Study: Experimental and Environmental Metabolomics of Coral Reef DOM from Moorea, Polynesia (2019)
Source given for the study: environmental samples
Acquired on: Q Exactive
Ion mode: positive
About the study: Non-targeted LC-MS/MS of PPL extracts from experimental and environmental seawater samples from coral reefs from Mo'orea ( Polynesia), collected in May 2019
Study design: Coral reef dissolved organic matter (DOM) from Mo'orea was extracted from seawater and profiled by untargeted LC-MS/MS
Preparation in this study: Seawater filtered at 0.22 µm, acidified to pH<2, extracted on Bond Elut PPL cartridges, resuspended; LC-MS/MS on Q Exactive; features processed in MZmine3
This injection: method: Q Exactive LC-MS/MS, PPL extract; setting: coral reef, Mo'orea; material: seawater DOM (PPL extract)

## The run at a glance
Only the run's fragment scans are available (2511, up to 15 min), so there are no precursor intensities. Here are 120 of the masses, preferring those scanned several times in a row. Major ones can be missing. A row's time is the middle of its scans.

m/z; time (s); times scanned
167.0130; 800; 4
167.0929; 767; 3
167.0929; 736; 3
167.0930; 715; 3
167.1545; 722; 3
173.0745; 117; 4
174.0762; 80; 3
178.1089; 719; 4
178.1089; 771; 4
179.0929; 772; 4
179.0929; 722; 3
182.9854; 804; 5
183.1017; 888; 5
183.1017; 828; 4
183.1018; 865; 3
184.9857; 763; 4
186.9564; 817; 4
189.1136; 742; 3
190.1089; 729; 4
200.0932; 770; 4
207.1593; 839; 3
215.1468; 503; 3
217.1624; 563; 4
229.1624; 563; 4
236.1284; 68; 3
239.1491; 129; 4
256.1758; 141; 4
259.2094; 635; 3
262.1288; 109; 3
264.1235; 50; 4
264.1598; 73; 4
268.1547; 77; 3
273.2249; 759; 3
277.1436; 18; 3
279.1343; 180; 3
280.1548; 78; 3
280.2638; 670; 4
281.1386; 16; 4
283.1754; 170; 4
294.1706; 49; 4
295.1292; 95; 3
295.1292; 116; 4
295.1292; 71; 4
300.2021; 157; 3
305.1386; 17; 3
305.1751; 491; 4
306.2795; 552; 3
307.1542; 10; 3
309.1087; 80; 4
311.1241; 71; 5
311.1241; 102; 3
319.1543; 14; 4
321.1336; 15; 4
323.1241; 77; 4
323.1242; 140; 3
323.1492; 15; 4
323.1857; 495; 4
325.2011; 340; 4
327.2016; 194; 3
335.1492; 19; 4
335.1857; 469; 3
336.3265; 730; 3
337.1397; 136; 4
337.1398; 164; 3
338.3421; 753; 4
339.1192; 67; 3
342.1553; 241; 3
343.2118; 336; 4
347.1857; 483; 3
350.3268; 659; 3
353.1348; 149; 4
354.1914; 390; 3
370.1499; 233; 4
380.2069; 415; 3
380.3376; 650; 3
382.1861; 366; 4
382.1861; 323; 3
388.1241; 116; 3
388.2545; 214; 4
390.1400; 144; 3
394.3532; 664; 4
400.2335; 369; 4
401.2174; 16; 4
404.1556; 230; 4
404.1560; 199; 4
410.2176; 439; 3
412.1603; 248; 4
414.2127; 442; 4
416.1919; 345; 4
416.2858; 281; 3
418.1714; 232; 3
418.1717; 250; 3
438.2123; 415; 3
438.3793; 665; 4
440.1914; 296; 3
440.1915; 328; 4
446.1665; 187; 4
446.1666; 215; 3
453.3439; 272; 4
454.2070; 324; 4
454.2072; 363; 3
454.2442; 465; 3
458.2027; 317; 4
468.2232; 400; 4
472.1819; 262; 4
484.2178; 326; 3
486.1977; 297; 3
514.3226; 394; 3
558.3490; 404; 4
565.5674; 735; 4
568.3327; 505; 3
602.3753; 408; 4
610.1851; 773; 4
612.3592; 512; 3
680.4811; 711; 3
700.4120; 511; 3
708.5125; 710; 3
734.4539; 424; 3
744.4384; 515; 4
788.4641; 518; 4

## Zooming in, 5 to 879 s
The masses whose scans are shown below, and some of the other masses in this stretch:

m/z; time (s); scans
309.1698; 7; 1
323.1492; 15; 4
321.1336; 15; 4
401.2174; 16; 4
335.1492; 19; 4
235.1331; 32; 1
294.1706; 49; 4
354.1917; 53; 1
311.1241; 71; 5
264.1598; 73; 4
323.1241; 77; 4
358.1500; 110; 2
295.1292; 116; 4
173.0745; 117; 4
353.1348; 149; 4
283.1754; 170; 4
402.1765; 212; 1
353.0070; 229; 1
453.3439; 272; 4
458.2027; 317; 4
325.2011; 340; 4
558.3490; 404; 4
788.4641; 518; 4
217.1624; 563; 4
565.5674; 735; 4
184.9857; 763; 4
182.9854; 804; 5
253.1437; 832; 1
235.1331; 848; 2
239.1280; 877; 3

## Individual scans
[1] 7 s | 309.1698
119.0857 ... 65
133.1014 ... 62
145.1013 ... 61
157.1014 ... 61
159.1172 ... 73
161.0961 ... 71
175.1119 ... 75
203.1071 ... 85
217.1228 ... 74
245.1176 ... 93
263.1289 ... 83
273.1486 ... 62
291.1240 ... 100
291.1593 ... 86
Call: Ion formula probably C17H25O5+. Estimated probability 0.79.
Annotated peaks: 119.0857 = C9H11+ loss of C8H14O5; 133.1014 = C10H13+ loss of C7H12O5; 145.1013 = C11H13+ loss of C6H12O5; 157.1014 = C12H13+ loss of C5H12O5; 159.1172 = C12H15+ loss of C5H10O5; 161.0961 = C11H13O+ loss of C6H12O4; 175.1119 = C12H15O+ loss of C5H10O4; 203.1071 = C13H15O2+ loss of C4H10O3; 217.1228 = C14H17O2+ loss of C3H8O3; 245.1176 = C15H17O3+; 263.1289 = C15H19O4+ loss of C2H6O; 273.1486 = C17H21O3+ loss of 2 H2O; 291.1593 = C17H23O4+ loss of H2O

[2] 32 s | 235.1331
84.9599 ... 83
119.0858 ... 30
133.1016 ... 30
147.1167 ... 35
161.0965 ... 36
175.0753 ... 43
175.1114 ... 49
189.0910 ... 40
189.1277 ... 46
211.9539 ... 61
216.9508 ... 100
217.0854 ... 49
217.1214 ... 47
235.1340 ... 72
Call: Likely formula C14H18O3 ([M+H]+, ion C14H19O3+). Estimated probability 0.84.
Annotated peaks: 119.0858 = C9H11+ loss of C5H8O3; 133.1016 = C10H13+ loss of C4H6O3; 147.1167 = C11H15+ loss of C3H4O3; 161.0965 = C11H13O+ loss of C3H6O2; 175.0753 = C11H11O2+ loss of C3H8O; 175.1114 = C12H15O+ loss of C2H4O2; 189.0910 = C12H13O2+ loss of C2H6O; 189.1277 = C13H17O+ loss of CH2O2; 235.1340 = C14H19O3+ (precursor)

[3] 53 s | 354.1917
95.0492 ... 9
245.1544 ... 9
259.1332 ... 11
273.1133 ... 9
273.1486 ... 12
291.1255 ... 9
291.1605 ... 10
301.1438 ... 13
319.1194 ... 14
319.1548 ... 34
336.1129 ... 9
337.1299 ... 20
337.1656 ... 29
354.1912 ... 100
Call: Ion formula probably C18H28NO6+. Estimated probability 0.82.
Annotated peaks: 95.0492 = C6H7O+; 245.1544 = C16H21O2+ loss of C2H7NO4; 259.1332 = C16H19O3+; 273.1133 = C16H17O4+; 273.1486 = C17H21O3+; 291.1605 = C17H23O4+ loss of CH5NO2; 301.1438 = C18H21O4+ loss of 2 H2O + NH3; 319.1548 = C18H23O5+ loss of H2O + NH3; 337.1656 = C18H25O6+ loss of NH3; 354.1912 = C18H28NO6+ (precursor)

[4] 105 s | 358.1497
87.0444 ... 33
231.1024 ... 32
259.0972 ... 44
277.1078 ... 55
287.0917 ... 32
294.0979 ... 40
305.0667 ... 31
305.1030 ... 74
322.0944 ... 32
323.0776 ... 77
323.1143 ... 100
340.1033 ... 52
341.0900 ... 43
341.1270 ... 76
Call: Composition C16H24NO8+; not identified further. Estimated probability 0.99.
Annotated peaks: 87.0444 = C4H7O2+; 231.1024 = C14H15O3+; 259.0972 = C15H15O4+; 277.1078 = C15H17O5+; 287.0917 = C16H15O5+; 294.0979 = C14H16NO6+; 305.1030 = C16H17O6+ loss of 2 H2O + NH3

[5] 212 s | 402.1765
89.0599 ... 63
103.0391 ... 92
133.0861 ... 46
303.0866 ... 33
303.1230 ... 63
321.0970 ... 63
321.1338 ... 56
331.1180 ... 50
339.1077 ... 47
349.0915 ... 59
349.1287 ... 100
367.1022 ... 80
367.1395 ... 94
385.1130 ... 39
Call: Likely formula C18H24O9 ([M+NH4]+, ion C18H28NO9+). Estimated probability 0.99.
Annotated peaks: 89.0599 = C4H9O2+; 103.0391 = C4H7O3+; 133.0861 = C6H13O3+; 303.0866 = C16H15O6+; 303.1230 = C17H19O5+; 321.0970 = C16H17O7+; 321.1338 = C17H21O6+; 331.1180 = C18H19O6+; 339.1077 = C16H19O8+; 349.1287 = C18H21O7+ loss of 2 H2O + NH3; 367.1395 = C18H23O8+ loss of H2O + NH3

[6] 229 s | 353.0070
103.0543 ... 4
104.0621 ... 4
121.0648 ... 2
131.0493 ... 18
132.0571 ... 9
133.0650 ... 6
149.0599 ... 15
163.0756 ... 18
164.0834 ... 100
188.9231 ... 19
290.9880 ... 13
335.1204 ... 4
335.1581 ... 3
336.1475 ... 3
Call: Ranked ion formulas (unconfirmed): C16H14ClO3S2+ 0.19.

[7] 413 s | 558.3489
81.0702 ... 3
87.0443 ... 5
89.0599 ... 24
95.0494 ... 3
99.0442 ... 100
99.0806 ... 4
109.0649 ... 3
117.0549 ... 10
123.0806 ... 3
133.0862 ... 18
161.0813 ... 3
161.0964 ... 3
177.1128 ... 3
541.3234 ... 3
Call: Likely formula C25H48O12 ([M+NH4]+, ion C25H52NO12+). Estimated probability 0.90.
Annotated peaks: 87.0443 = C4H7O2+; 89.0599 = C4H9O2+; 99.0442 = C5H7O2+; 99.0806 = C6H11O+; 117.0549 = C5H9O3+; 133.0862 = C6H13O3+

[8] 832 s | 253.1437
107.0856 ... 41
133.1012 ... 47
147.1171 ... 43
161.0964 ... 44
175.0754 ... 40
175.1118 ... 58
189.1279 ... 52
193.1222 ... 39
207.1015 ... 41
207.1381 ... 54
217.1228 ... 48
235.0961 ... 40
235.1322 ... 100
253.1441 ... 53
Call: Likely formula C14H20O4 ([M+H]+, ion C14H21O4+). Estimated probability 0.92.
Annotated peaks: 107.0856 = C8H11+ loss of C6H10O4; 133.1012 = C10H13+ loss of C4H8O4; 147.1171 = C11H15+ loss of C3H6O4; 161.0964 = C11H13O+ loss of C3H8O3; 175.0754 = C11H11O2+; 175.1118 = C12H15O+ loss of C2H6O3; 189.1279 = C13H17O+ loss of CH2O2 + H2O; 193.1222 = C12H17O2+ loss of C2H4O2; 207.1015 = C12H15O3+ loss of C2H6O; 207.1381 = C13H19O2+ loss of CH2O2; 217.1228 = C14H17O2+ loss of 2 H2O; 253.1441 = C14H21O4+ (precursor)

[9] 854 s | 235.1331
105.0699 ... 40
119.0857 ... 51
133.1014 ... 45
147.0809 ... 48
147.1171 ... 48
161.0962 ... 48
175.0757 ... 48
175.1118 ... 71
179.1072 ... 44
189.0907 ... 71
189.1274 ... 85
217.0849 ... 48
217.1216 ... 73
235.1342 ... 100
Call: Likely formula C14H18O3 ([M+H]+, ion C14H19O3+). Estimated probability 0.72.
Annotated peaks: 105.0699 = C8H9+ loss of C6H10O3; 119.0857 = C9H11+ loss of C5H8O3; 133.1014 = C10H13+ loss of C4H6O3; 147.0809 = C10H11O+ loss of C4H8O2; 147.1171 = C11H15+ loss of C3H4O3; 161.0962 = C11H13O+ loss of C3H6O2; 175.0757 = C11H11O2+ loss of C3H8O; 175.1118 = C12H15O+ loss of C2H4O2; 179.1072 = C11H15O2+ loss of C3H4O; 189.0907 = C12H13O2+ loss of C2H6O; 189.1274 = C13H17O+ loss of CH2O2; 235.1342 = C14H19O3+ (precursor)

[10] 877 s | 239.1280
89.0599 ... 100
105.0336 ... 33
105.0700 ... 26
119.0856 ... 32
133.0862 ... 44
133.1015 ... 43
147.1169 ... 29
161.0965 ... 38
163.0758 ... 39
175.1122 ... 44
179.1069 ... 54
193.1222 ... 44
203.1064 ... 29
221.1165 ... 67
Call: Mass differences fit H2O to 221.1165, CH2O2 to 193.1222, C2H4O2 to 179.1069, CH2O2 + H2O to 175.1122. By mass alone: 147.1169 C11H15+, 133.1015 C10H13+, 133.0862 C6H13O3+, 119.0856 C9H11+, 105.0700 C8H9+, 89.0599 C4H9O2+. Often a marker: 133.0862 (polyethylene glycol unit), 89.0599 (polyethylene glycol unit); isomers are possible.

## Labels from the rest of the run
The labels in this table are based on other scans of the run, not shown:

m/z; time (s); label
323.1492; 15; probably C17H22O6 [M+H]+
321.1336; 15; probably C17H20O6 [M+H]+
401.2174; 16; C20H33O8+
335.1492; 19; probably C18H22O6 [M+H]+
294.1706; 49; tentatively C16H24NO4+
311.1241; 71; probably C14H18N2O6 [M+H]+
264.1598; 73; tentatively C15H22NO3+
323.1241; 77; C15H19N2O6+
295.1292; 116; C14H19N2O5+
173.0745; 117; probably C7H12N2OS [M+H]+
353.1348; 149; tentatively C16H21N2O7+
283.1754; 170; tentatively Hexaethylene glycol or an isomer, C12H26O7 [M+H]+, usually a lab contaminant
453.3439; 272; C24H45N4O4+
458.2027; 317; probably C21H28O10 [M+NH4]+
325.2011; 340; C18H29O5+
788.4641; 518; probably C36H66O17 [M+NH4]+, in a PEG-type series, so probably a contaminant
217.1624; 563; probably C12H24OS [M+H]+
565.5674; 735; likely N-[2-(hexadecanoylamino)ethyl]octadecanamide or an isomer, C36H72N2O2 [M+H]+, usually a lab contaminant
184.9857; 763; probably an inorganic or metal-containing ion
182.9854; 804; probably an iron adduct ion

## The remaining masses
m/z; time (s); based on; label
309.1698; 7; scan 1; tentatively C17H25O5+
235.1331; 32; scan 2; probably C14H18O3 [M+H]+
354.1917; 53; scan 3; tentatively C18H28NO6+
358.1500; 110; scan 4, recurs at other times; C16H24NO8+ (perhaps background, or a peak's tail)
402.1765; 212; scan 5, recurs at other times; probably C18H24O9 [M+NH4]+ (perhaps background, or a peak's tail)
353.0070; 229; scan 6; unassigned
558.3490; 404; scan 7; probably C25H48O12 [M+NH4]+, in a PEG-type series, so probably a contaminant
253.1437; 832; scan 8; probably C14H20O4 [M+H]+
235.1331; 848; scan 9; probably C14H18O3 [M+H]+
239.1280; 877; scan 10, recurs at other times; unassigned (perhaps background, or a peak's tail)